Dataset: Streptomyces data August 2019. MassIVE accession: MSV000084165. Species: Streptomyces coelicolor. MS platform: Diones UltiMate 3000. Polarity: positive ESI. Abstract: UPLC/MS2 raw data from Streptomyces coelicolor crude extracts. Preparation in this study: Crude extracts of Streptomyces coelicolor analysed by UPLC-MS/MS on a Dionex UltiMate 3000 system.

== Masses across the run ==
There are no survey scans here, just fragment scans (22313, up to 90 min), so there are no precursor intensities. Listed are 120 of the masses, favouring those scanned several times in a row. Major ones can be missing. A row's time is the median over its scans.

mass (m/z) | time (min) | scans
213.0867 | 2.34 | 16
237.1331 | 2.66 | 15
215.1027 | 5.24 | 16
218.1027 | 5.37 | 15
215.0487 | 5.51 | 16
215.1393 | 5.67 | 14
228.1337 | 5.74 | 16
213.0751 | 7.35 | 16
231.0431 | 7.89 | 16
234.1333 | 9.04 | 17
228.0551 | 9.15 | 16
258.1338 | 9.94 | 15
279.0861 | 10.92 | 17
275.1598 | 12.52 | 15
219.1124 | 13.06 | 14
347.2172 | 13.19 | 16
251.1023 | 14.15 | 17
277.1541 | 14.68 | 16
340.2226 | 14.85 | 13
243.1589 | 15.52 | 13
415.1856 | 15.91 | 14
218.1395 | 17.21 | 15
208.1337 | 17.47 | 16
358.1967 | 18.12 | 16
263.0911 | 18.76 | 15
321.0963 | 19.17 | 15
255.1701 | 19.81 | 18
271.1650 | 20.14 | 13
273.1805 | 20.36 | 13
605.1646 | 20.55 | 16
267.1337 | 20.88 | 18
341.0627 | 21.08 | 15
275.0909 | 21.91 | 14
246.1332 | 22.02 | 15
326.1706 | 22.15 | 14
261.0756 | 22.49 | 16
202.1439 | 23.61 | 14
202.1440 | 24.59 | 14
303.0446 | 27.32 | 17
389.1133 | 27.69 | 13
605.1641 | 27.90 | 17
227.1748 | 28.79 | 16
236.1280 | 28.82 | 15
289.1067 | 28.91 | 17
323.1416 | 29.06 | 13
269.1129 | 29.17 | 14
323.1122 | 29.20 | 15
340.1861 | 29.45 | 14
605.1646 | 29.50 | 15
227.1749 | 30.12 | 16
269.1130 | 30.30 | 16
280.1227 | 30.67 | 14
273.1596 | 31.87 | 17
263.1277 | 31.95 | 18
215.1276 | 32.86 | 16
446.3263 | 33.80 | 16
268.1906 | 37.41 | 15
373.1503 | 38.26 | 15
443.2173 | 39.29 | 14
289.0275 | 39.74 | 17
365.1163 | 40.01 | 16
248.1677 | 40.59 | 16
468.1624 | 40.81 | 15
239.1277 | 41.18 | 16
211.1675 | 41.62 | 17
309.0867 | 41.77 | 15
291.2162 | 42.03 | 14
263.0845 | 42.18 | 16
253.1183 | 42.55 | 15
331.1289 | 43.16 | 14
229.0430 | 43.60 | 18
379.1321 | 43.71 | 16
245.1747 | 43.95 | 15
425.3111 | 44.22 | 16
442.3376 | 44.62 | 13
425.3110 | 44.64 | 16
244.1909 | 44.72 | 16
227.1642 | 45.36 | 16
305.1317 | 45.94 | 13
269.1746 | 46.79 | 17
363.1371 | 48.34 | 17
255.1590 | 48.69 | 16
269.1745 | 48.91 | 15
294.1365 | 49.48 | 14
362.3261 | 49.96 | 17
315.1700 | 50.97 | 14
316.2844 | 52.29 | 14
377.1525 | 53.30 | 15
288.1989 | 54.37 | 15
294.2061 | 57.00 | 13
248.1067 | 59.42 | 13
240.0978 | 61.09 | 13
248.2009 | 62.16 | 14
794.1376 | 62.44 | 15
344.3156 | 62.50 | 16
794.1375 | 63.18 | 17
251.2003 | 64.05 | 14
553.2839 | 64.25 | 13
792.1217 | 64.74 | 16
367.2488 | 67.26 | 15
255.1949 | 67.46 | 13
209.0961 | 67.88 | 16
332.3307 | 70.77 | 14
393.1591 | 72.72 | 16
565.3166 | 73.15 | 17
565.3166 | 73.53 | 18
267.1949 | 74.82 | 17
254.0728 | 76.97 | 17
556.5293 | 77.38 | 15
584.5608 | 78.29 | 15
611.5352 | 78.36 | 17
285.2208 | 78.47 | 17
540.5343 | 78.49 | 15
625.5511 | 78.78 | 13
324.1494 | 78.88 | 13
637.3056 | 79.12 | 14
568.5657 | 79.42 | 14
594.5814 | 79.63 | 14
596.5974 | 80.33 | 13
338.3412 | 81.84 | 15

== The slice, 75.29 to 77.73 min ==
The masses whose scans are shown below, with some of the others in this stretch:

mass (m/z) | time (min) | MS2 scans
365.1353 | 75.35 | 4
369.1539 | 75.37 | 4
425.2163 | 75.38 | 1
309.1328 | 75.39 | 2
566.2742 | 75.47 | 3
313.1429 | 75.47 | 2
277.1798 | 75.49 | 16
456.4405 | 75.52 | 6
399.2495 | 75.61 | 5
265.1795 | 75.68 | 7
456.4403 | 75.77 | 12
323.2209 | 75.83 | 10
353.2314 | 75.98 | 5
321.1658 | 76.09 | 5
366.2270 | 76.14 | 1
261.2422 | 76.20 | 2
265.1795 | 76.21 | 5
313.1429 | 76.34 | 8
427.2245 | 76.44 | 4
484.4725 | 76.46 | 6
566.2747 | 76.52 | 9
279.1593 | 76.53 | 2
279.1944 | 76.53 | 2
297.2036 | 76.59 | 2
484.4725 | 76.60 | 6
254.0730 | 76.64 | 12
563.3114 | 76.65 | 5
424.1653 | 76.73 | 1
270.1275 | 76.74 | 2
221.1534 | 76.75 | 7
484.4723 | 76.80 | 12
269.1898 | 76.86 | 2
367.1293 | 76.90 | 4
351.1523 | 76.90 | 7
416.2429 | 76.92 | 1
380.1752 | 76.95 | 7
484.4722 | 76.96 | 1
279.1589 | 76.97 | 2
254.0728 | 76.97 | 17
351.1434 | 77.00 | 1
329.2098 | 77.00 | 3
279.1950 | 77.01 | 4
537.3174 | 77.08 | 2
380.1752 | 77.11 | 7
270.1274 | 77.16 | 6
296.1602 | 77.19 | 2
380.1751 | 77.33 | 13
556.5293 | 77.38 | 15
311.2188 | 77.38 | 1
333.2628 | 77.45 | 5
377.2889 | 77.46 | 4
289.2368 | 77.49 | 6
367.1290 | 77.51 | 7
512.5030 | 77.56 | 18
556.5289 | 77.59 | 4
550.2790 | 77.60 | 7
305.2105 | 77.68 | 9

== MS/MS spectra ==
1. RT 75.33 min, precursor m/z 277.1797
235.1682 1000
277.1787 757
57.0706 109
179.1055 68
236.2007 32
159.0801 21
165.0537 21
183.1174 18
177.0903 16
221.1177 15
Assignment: [M+H]+ of C17H24O3; a weak lead is (2,6-ditert-butyl-4-formylphenyl) acetate, CC(=O)Oc1c(C(C)(C)C)cc(C=O)cc1C(C)(C)C or something close to it. (p = 0.50).
Peak assignments: 277.1787 = C17H25O3+ (precursor); 235.1682 = C15H23O2+ (C2H2O lost); 179.1055 = C11H15O2+ (C6H10O lost); 57.0706 = C4H9+
Chance of each structure for C17H24O3 [M+H]+: 0.33 (2,6-ditert-butyl-4-formylphenyl) acetate, CC(=O)Oc1c(C(C)(C)C)cc(C=O)cc1C(C)(C)C; 0.05 (2,4-ditert-butyl-6-formylphenyl) acetate, CC(=O)Oc1c(C=O)cc(C(C)(C)C)cc1C(C)(C)C; 0.03 (3,6-ditert-butyl-2-formylphenyl) acetate, CC(=O)Oc1c(C(C)(C)C)ccc(C(C)(C)C)c1C=O; 0.03 CC(=O)OC=C1C=C(C(C)(C)C)C(=O)C(C(C)(C)C)=C1; 0.56 other

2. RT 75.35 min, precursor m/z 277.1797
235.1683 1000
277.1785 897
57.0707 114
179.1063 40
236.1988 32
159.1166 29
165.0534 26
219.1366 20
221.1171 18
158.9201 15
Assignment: [M+H]+ of C17H24O3; a weak lead is (2,6-ditert-butyl-4-formylphenyl) acetate, CC(=O)Oc1c(C(C)(C)C)cc(C=O)cc1C(C)(C)C or something close to it. (p = 0.50).
Peak assignments: 277.1785 = C17H25O3+ (precursor); 235.1683 = C15H23O2+ (C2H2O lost); 179.1063 = C11H15O2+ (C6H10O lost); 57.0707 = C4H9+
Chance of each structure for C17H24O3 [M+H]+: 0.33 (2,6-ditert-butyl-4-formylphenyl) acetate, CC(=O)Oc1c(C(C)(C)C)cc(C=O)cc1C(C)(C)C; 0.05 (2,4-ditert-butyl-6-formylphenyl) acetate, CC(=O)Oc1c(C=O)cc(C(C)(C)C)cc1C(C)(C)C; 0.03 (3,6-ditert-butyl-2-formylphenyl) acetate, CC(=O)Oc1c(C(C)(C)C)ccc(C(C)(C)C)c1C=O; 0.03 CC(=O)OC=C1C=C(C(C)(C)C)C(=O)C(C(C)(C)C)=C1; 0.56 other

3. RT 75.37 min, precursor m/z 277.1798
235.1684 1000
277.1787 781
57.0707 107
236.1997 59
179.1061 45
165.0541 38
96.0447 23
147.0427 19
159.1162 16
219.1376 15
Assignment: [M+H]+ of C17H24O3; a weak lead is (2,6-ditert-butyl-4-formylphenyl) acetate, CC(=O)Oc1c(C(C)(C)C)cc(C=O)cc1C(C)(C)C or something close to it. (p = 0.50).
Peak assignments: 277.1787 = C17H25O3+ (precursor); 235.1684 = C15H23O2+ (C2H2O lost); 179.1061 = C11H15O2+ (C6H10O lost); 57.0707 = C4H9+
Chance of each structure for C17H24O3 [M+H]+: 0.33 (2,6-ditert-butyl-4-formylphenyl) acetate, CC(=O)Oc1c(C(C)(C)C)cc(C=O)cc1C(C)(C)C; 0.05 (2,4-ditert-butyl-6-formylphenyl) acetate, CC(=O)Oc1c(C=O)cc(C(C)(C)C)cc1C(C)(C)C; 0.03 (3,6-ditert-butyl-2-formylphenyl) acetate, CC(=O)Oc1c(C(C)(C)C)ccc(C(C)(C)C)c1C=O; 0.03 CC(=O)OC=C1C=C(C(C)(C)C)C(=O)C(C(C)(C)C)=C1; 0.56 other

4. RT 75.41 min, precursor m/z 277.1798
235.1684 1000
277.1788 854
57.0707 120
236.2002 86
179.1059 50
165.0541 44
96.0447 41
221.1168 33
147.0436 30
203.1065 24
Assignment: C17H25O3+; most likely C17H24O3 as [M+H]+. No structure assigned. (p = 0.71).
Peak assignments: 277.1788 = C17H25O3+ (precursor); 235.1684 = C15H23O2+ (C2H2O lost); 179.1059 = C11H15O2+ (C6H10O lost); 165.0541 = C9H9O3+; 57.0707 = C4H9+
Chance of each structure for C17H24O3 [M+H]+: 0.09 (3,6-ditert-butyl-2-formylphenyl) acetate, CC(=O)Oc1c(C(C)(C)C)ccc(C(C)(C)C)c1C=O; 0.04 (2,6-ditert-butyl-4-formylphenyl) acetate, CC(=O)Oc1c(C(C)(C)C)cc(C=O)cc1C(C)(C)C; 0.03 CC(=O)OC=C1C=C(C(C)(C)C)C(=O)C(C(C)(C)C)=C1; 0.84 other

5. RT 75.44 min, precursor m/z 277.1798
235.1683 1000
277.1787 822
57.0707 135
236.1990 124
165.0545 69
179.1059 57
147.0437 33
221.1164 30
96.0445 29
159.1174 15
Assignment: C17H25O3+; most likely C17H24O3 as [M+H]+. No structure assigned. (p = 0.79).
Peak assignments: 277.1787 = C17H25O3+ (precursor); 235.1683 = C15H23O2+ (C2H2O lost); 179.1059 = C11H15O2+ (C6H10O lost); 165.0545 = C9H9O3+; 57.0707 = C4H9+
Chance of each structure for C17H24O3 [M+H]+: 0.33 (2,6-ditert-butyl-4-formylphenyl) acetate, CC(=O)Oc1c(C(C)(C)C)cc(C=O)cc1C(C)(C)C; 0.05 (2,4-ditert-butyl-6-formylphenyl) acetate, CC(=O)Oc1c(C=O)cc(C(C)(C)C)cc1C(C)(C)C; 0.03 (3,6-ditert-butyl-2-formylphenyl) acetate, CC(=O)Oc1c(C(C)(C)C)ccc(C(C)(C)C)c1C=O; 0.03 CC(=O)OC=C1C=C(C(C)(C)C)C(=O)C(C(C)(C)C)=C1; 0.56 other

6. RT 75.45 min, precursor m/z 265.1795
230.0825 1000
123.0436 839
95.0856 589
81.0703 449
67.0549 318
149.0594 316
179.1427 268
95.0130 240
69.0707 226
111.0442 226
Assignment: Composition C16H25O3+; not identified further. (p = 0.99).
Peak assignments: 179.1427 = C12H19O+ (C4H6O2 lost); 149.0594 = C9H9O2+; 123.0436 = C7H7O2+; 111.0442 = C6H7O2+; 95.0856 = C7H11+; 95.0130 = C5H3O2+; 81.0703 = C6H9+; 69.0707 = C5H9+; 67.0549 = C5H7+

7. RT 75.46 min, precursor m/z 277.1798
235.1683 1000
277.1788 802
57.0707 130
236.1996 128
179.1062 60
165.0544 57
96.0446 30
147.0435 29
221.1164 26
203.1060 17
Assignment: [M+H]+ of C17H24O3; a weak lead is (2,6-ditert-butyl-4-formylphenyl) acetate, CC(=O)Oc1c(C(C)(C)C)cc(C=O)cc1C(C)(C)C or something close to it. (p = 0.50).
Peak assignments: 277.1788 = C17H25O3+ (precursor); 235.1683 = C15H23O2+ (C2H2O lost); 179.1062 = C11H15O2+ (C6H10O lost); 165.0544 = C9H9O3+; 57.0707 = C4H9+
Chance of each structure for C17H24O3 [M+H]+: 0.33 (2,6-ditert-butyl-4-formylphenyl) acetate, CC(=O)Oc1c(C(C)(C)C)cc(C=O)cc1C(C)(C)C; 0.05 (2,4-ditert-butyl-6-formylphenyl) acetate, CC(=O)Oc1c(C=O)cc(C(C)(C)C)cc1C(C)(C)C; 0.03 (3,6-ditert-butyl-2-formylphenyl) acetate, CC(=O)Oc1c(C(C)(C)C)ccc(C(C)(C)C)c1C=O; 0.03 CC(=O)OC=C1C=C(C(C)(C)C)C(=O)C(C(C)(C)C)=C1; 0.56 other

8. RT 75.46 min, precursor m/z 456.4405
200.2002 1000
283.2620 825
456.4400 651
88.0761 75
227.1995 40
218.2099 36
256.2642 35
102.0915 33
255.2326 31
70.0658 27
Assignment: Formula candidates: C28H58NO3+ 0.90. The first would be C28H57NO3 as [M+H]+. Assuming C28H58NO3+: assigned ions: 283.2620 C18H35O2+, 227.1995 C14H27O2+, 200.2002 C12H26NO+, 88.0761 C4H10NO+. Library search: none.

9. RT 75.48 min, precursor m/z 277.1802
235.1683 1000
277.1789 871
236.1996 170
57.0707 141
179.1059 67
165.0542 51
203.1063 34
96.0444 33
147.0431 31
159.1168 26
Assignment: C17H25O3+; most likely C17H24O3 as [M+H]+. No structure assigned. (p = 0.71).
Peak assignments: 277.1789 = C17H25O3+ (precursor); 235.1683 = C15H23O2+ (C2H2O lost); 179.1059 = C11H15O2+ (C6H10O lost); 165.0542 = C9H9O3+; 57.0707 = C4H9+
Chance of each structure for C17H24O3 [M+H]+: 0.09 (3,6-ditert-butyl-2-formylphenyl) acetate, CC(=O)Oc1c(C(C)(C)C)ccc(C(C)(C)C)c1C=O; 0.04 (2,6-ditert-butyl-4-formylphenyl) acetate, CC(=O)Oc1c(C(C)(C)C)cc(C=O)cc1C(C)(C)C; 0.03 CC(=O)OC=C1C=C(C(C)(C)C)C(=O)C(C(C)(C)C)=C1; 0.84 other

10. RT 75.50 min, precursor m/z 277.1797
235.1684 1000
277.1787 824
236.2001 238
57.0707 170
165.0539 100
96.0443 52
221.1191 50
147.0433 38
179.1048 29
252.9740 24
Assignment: Tentative composition C17H25O3+. (p = 0.80).
Peak assignments: 277.1787 = C17H25O3+ (precursor); 235.1684 = C15H23O2+ (C2H2O lost); 165.0539 = C9H9O3+; 57.0707 = C4H9+
Chance of each structure for C17H24O3 [M+H]+: 0.30 (2,6-ditert-butyl-4-formylphenyl) acetate, CC(=O)Oc1c(C(C)(C)C)cc(C=O)cc1C(C)(C)C; 0.24 3,5-Di-tert-butyl-4-hydroxycinnamic acid, (E)-, CC(C)(C)c1cc(C=CC(=O)O)cc(C(C)(C)C)c1O; 0.46 other

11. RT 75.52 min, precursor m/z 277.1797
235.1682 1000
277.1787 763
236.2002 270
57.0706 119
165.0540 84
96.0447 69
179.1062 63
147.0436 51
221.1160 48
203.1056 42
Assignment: Tentative composition C17H25O3+. (p = 0.80).
Peak assignments: 277.1787 = C17H25O3+ (precursor); 235.1682 = C15H23O2+ (C2H2O lost); 221.1160 = C13H17O3+ (C4H8 lost); 203.1056 = C13H15O2+ (C4H10O lost); 179.1062 = C11H15O2+ (C6H10O lost); 165.0540 = C9H9O3+; 147.0436 = C9H7O2+; 57.0706 = C4H9+
Chance of each structure for C17H24O3 [M+H]+: 0.30 (2,6-ditert-butyl-4-formylphenyl) acetate, CC(=O)Oc1c(C(C)(C)C)cc(C=O)cc1C(C)(C)C; 0.24 3,5-Di-tert-butyl-4-hydroxycinnamic acid, (E)-, CC(C)(C)c1cc(C=CC(=O)O)cc(C(C)(C)C)c1O; 0.46 other

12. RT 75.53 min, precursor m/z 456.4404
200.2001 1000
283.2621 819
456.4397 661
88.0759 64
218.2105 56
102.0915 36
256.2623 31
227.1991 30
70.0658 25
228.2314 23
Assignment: Formula candidates: C28H58NO3+ 0.90. The first would be C28H57NO3 as [M+H]+. Assuming C28H58NO3+: assigned product ions: 283.2621 C18H35O2+, 218.2105 C12H28NO2+, 200.2001 C12H26NO+, 88.0759 C4H10NO+. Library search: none.

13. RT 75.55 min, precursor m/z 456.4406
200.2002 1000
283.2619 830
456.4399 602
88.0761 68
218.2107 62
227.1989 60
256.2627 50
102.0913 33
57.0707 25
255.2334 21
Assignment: Formula candidates: C28H58NO3+ 0.90. The first would be C28H57NO3 as [M+H]+. Assuming C28H58NO3+: assigned ions: 283.2619 C18H35O2+, 256.2627 C16H34NO+, 227.1989 C14H27O2+, 218.2107 C12H28NO2+, 200.2002 C12H26NO+, 88.0761 C4H10NO+. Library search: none.

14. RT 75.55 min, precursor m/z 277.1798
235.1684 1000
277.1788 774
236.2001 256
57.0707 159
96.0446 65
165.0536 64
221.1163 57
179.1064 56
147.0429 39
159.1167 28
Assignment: Tentative composition C17H25O3+. (p = 0.80).
Peak assignments: 277.1788 = C17H25O3+ (precursor); 235.1684 = C15H23O2+ (C2H2O lost); 221.1163 = C13H17O3+ (C4H8 lost); 179.1064 = C11H15O2+ (C6H10O lost); 165.0536 = C9H9O3+; 57.0707 = C4H9+
Chance of each structure for C17H24O3 [M+H]+: 0.30 (2,6-ditert-butyl-4-formylphenyl) acetate, CC(=O)Oc1c(C(C)(C)C)cc(C=O)cc1C(C)(C)C; 0.24 3,5-Di-tert-butyl-4-hydroxycinnamic acid, (E)-, CC(C)(C)c1cc(C=CC(=O)O)cc(C(C)(C)C)c1O; 0.46 other

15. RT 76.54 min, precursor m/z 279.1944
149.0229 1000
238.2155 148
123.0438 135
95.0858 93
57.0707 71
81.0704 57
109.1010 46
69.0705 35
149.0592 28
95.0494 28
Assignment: Composition C17H27O3+; not identified further.

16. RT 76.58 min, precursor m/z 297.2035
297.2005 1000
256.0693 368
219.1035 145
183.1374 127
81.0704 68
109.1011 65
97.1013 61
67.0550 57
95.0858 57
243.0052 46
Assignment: Fragments with one fitting formula: 97.1013 C7H13+, 95.0858 C7H11+, 81.0704 C6H9+, 67.0550 C5H7+. No formula scored well. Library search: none.

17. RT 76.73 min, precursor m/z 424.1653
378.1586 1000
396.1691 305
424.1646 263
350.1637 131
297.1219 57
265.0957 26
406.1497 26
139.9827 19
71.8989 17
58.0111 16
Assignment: Tentative composition C26H22N3O3+. (p = 0.89).
Peak assignments: 424.1646 = C26H22N3O3+ (precursor); 396.1691 = C25H22N3O2+ (CO lost); 378.1586 = C25H20N3O+ (CH2O2 lost); 350.1637 = C24H20N3+ (C2H2O3 lost); 297.1219 = C17H17N2O3+

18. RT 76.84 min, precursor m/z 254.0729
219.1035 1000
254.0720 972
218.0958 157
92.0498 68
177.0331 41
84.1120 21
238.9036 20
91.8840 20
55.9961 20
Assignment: C16H13ClN+; most likely C16H12ClN as [M+H]+. No structure assigned. (p = 1.00). Class: Naphthalenes.
Peak assignments: 254.0720 = C16H13ClN+ (precursor); 219.1035 = C16H13N+•; 218.0958 = C16H12N+ (HCl lost); 92.0498 = C6H6N+
Chance of each structure for C16H12ClN [M+H]+: 0.10 Clc1ccc(Nc2ccccc2)c2ccccc12 (in silico); 0.90 other

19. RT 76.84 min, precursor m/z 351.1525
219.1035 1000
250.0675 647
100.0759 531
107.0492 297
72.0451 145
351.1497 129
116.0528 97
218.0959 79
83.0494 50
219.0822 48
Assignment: C21H23N2OS+; most likely C21H22N2OS as [M+H]+. No structure assigned. (p = 0.96).
Peak assignments: 351.1497 = C21H23N2OS+ (precursor); 250.0675 = C16H12NS+; 219.1035 = C16H13N+•; 219.0822 = C13H15OS+; 218.0959 = C16H12N+; 116.0528 = C5H10NS+; 107.0492 = C7H7O+; 100.0759 = C5H10NO+; 83.0494 = C5H7O+; 72.0451 = C3H6NO+

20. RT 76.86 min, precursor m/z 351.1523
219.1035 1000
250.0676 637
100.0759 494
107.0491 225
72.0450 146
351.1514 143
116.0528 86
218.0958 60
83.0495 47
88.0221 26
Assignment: C21H23N2OS+; most likely C21H22N2OS as [M+H]+. No structure assigned. (p = 0.96).
Peak assignments: 351.1514 = C21H23N2OS+ (precursor); 250.0676 = C16H12NS+; 219.1035 = C16H13N+•; 218.0958 = C16H12N+; 116.0528 = C5H10NS+; 107.0491 = C7H7O+; 100.0759 = C5H10NO+; 83.0495 = C5H7O+; 72.0450 = C3H6NO+

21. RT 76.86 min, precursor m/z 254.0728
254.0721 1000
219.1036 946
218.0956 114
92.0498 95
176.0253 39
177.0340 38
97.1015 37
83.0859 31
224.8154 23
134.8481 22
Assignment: C16H13ClN+; most likely C16H12ClN as [M+H]+. No structure assigned. (p = 0.99). Class: Naphthalenes.
Peak assignments: 254.0721 = C16H13ClN+ (precursor); 219.1036 = C16H13N+•; 218.0956 = C16H12N+ (HCl lost); 176.0253 = C10H7ClN+ (C6H6 lost); 92.0498 = C6H6N+
Chance of each structure for C16H12ClN [M+H]+: 0.10 Clc1ccc(Nc2ccccc2)c2ccccc12 (in silico); 0.90 other

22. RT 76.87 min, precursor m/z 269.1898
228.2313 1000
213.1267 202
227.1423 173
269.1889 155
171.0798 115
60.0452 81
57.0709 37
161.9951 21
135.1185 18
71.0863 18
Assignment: Composition C19H25O+; not identified further. A better scan would help confirm this. Much of the strong signal is not assigned to this ion.

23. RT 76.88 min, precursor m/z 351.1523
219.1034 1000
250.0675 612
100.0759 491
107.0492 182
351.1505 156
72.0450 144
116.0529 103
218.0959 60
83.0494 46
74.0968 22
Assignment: C21H23N2OS+; most likely C21H22N2OS as [M+H]+. No structure assigned. (p = 0.96).
Peak assignments: 351.1505 = C21H23N2OS+ (precursor); 250.0675 = C16H12NS+; 219.1034 = C16H13N+•; 218.0959 = C16H12N+; 116.0529 = C5H10NS+; 107.0492 = C7H7O+; 100.0759 = C5H10NO+; 83.0494 = C5H7O+; 72.0450 = C3H6NO+

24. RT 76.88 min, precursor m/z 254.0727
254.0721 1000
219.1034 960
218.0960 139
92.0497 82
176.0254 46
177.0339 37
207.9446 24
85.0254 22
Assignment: C16H13ClN+; most likely C16H12ClN as [M+H]+. No structure assigned. (p = 1.00). Class: Naphthalenes.
Peak assignments: 254.0721 = C16H13ClN+ (precursor); 219.1034 = C16H13N+•; 218.0960 = C16H12N+ (HCl lost); 176.0254 = C10H7ClN+ (C6H6 lost); 92.0497 = C6H6N+
Chance of each structure for C16H12ClN [M+H]+: 0.10 Clc1ccc(Nc2ccccc2)c2ccccc12 (in silico); 0.90 other

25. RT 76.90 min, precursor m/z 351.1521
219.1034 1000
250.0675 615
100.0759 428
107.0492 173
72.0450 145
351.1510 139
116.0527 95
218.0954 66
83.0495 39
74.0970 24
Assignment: C21H23N2OS+; most likely C21H22N2OS as [M+H]+. No structure assigned. (p = 0.96).
Peak assignments: 351.1510 = C21H23N2OS+ (precursor); 250.0675 = C16H12NS+; 219.1034 = C16H13N+•; 218.0954 = C16H12N+; 116.0527 = C5H10NS+; 107.0492 = C7H7O+; 100.0759 = C5H10NO+; 72.0450 = C3H6NO+

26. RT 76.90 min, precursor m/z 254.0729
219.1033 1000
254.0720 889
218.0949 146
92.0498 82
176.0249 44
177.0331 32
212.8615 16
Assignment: C16H13ClN+; most likely C16H12ClN as [M+H]+. No structure assigned. (p = 1.00). Class: Naphthalenes.
Peak assignments: 254.0720 = C16H13ClN+ (precursor); 219.1033 = C16H13N+•; 218.0949 = C16H12N+ (HCl lost); 176.0249 = C10H7ClN+ (C6H6 lost); 92.0498 = C6H6N+
Chance of each structure for C16H12ClN [M+H]+: 0.10 Clc1ccc(Nc2ccccc2)c2ccccc12 (in silico); 0.90 other

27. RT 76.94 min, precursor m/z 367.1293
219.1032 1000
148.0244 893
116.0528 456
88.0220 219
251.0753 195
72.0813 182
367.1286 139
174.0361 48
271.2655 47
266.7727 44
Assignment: Tentative composition C21H23N2S2+. (p = 0.61).
Peak assignments: 367.1286 = C21H23N2S2+ (precursor); 251.0753 = C16H13NS+•; 219.1032 = C16H13N+•; 174.0361 = C10H8NS+; 148.0244 = C5H10NS2+; 116.0528 = C5H10NS+; 88.0220 = C3H6NS+; 72.0813 = C4H10N+

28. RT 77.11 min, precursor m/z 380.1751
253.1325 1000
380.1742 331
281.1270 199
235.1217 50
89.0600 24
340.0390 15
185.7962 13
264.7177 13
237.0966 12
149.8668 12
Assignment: Formula candidates: C16H30NO7S+ 0.10. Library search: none.

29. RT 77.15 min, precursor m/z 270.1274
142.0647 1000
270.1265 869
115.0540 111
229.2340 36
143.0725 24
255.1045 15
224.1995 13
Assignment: C20H16N+; most likely C20H15N as [M+H]+. No structure assigned. (p = 1.00). Class: Naphthalenes.
Peak assignments: 270.1265 = C20H16N+ (precursor); 142.0647 = C10H8N+; 115.0540 = C9H7+
Chance of each structure for C20H15N [M+H]+: 0.48 N-naphthalen-2-ylnaphthalen-2-amine, c1ccc2cc(Nc3ccc4ccccc4c3)ccc2c1; 0.23 N-naphthalen-1-ylnaphthalen-1-amine, c1ccc2c(Nc3cccc4ccccc34)cccc2c1; 0.29 other

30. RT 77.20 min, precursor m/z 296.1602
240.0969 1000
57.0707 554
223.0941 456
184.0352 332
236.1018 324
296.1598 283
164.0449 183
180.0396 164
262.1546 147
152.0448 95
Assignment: C14H22N3O4+; most likely C14H21N3O4 as [M+H]+. No structure assigned. (p = 1.00). Class: Benzene and substituted derivatives.
Peak assignments: 296.1598 = C14H22N3O4+ (precursor); 240.0969 = C10H14N3O4+ (C4H8 lost); 236.1018 = C11H14N3O3+ (C3H8O lost); 223.0941 = C10H13N3O3+•; 184.0352 = C6H6N3O4+; 180.0396 = C7H6N3O3+; 164.0449 = C7H6N3O2+; 152.0448 = C6H6N3O2+; 57.0707 = C4H9+
Chance of each structure for C14H21N3O4 [M+H]+: 0.24 N,N-dibutyl-2,4-dinitroaniline, CCCCN(CCCC)c1ccc([N+](=O)[O-])cc1[N+](=O)[O-]; 0.10 N,N-bis(2-methylpropyl)-2,4-dinitroaniline, CC(C)CN(CC(C)C)c1ccc([N+](=O)[O-])cc1[N+](=O)[O-]; 0.05 Butralin, CCC(C)Nc1c([N+](=O)[O-])cc(C(C)(C)C)cc1[N+](=O)[O-]; 0.61 other

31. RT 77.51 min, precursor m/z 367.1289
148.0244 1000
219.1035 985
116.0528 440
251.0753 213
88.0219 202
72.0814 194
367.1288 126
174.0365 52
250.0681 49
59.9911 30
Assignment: Tentative composition C21H23N2S2+. (p = 0.61).
Peak assignments: 367.1288 = C21H23N2S2+ (precursor); 251.0753 = C16H13NS+•; 250.0681 = C16H12NS+; 219.1035 = C16H13N+•; 174.0365 = C10H8NS+; 148.0244 = C5H10NS2+; 116.0528 = C5H10NS+; 88.0219 = C3H6NS+; 72.0814 = C4H10N+

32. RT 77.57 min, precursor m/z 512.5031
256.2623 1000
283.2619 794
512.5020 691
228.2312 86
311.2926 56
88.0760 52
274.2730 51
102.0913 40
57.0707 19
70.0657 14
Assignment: Composition C32H66NO3+; not identified further. (p = 0.99).
Peak assignments: 512.5020 = C32H66NO3+ (precursor); 311.2926 = C20H39O2+; 283.2619 = C18H35O2+; 274.2730 = C16H36NO2+; 256.2623 = C16H34NO+; 228.2312 = C14H30NO+; 102.0913 = C5H12NO+; 88.0760 = C4H10NO+

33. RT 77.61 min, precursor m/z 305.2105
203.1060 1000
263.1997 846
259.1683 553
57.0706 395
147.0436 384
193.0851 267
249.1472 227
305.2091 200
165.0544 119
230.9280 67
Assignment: C19H29O3+; most likely C19H28O3 as [M+H]+. No structure assigned. (p = 0.97). Class: Cinnamic acids and derivatives.
Peak assignments: 305.2091 = C19H29O3+ (precursor); 263.1997 = C17H27O2+ (C2H2O lost); 259.1683 = C17H23O2+ (C2H6O lost); 249.1472 = C15H21O3+ (C4H8 lost); 203.1060 = C13H15O2+; 193.0851 = C11H13O3+; 165.0544 = C9H9O3+; 147.0436 = C9H7O2+; 57.0706 = C4H9+
Chance of each structure for C19H28O3 [M+H]+: 0.28 ethyl (E)-3-(3,5-ditert-butyl-4-hydroxyphenyl)prop-2-enoate, CCOC(=O)C=Cc1cc(C(C)(C)C)c(O)c(C(C)(C)C)c1; 0.72 other

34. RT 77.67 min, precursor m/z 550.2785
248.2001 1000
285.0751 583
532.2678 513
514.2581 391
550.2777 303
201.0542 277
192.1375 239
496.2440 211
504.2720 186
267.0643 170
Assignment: C32H40NO7+; most likely C32H39NO7 as [M+H]+. No structure assigned. (p = 0.86).
Peak assignments: 550.2777 = C32H40NO7+ (precursor); 532.2678 = C32H38NO6+ (H2O lost); 514.2581 = C32H36NO5+ (2 H2O lost); 504.2720 = C31H38NO5+ (CH2O2 lost); 285.0751 = C16H13O5+; 267.0643 = C16H11O4+; 248.2001 = C16H26NO+; 201.0542 = C12H9O3+; 192.1375 = C12H18NO+

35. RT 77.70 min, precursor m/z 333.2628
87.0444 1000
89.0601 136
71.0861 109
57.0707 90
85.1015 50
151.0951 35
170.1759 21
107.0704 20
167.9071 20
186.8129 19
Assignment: C18H37O5+; most likely C18H36O5 as [M+H]+. No structure assigned. (p = 0.98).
Peak assignments: 87.0444 = C4H7O2+; 85.1015 = C6H13+; 71.0861 = C5H11+; 57.0707 = C4H9+

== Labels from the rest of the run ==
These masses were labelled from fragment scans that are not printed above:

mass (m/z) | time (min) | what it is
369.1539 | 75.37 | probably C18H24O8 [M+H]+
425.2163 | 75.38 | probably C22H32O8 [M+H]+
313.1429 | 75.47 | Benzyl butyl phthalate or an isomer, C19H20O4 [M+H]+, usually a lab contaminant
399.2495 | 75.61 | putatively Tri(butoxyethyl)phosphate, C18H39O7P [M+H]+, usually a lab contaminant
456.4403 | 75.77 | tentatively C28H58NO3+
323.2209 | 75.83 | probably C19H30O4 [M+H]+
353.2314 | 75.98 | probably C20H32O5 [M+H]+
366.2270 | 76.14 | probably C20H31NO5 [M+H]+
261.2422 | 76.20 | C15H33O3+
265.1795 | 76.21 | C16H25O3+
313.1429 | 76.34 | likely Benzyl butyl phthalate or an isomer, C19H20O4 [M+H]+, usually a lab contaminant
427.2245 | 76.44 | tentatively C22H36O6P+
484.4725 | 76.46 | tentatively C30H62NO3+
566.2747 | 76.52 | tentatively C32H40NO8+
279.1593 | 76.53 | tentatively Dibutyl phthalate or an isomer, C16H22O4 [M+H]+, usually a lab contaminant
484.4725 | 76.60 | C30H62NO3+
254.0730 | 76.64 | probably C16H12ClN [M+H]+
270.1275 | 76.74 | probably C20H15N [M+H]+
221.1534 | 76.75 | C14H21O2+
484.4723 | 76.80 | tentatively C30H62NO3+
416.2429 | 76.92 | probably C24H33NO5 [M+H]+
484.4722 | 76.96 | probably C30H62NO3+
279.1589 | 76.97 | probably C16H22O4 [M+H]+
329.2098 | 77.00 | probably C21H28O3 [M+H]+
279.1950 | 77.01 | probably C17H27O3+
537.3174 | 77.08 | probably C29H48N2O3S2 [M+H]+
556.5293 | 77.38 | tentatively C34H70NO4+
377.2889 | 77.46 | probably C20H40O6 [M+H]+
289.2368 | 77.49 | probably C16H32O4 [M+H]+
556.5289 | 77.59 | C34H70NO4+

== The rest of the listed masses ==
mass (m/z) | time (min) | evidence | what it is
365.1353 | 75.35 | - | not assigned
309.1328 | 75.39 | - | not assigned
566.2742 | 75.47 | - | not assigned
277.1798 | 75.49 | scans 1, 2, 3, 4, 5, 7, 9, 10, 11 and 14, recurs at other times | tentatively (2,6-ditert-butyl-4-formylphenyl) acetate or an isomer, C17H24O3 [M+H]+, usually a lab contaminant (perhaps background, or a peak's tail)
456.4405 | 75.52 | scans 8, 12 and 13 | not assigned
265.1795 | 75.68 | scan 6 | C16H25O3+
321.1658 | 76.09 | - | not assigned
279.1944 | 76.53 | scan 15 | probably C17H27O3+
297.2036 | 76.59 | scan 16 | not assigned
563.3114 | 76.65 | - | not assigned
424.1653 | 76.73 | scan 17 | tentatively C26H22N3O3+
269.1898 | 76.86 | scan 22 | probably C19H25O+ (the spectrum may be mixed)
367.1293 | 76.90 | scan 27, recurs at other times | tentatively C21H23N2S2+ (perhaps background, or a peak's tail)
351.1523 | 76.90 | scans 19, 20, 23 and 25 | probably C21H22N2OS [M+H]+
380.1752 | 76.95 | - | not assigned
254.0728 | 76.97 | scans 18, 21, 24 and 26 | probably C16H12ClN [M+H]+
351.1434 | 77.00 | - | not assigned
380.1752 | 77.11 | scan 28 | not assigned
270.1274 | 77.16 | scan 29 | probably C20H15N [M+H]+
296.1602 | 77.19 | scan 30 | probably C14H21N3O4 [M+H]+
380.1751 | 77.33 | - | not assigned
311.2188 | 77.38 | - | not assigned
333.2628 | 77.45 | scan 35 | probably C18H36O5 [M+H]+
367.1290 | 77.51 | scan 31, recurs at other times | tentatively C21H23N2S2+ (perhaps background, or a peak's tail)
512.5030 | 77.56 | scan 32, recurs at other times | C32H66NO3+ (perhaps background, or a peak's tail)
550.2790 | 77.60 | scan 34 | probably C32H39NO7 [M+H]+
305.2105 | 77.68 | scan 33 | probably C19H28O3 [M+H]+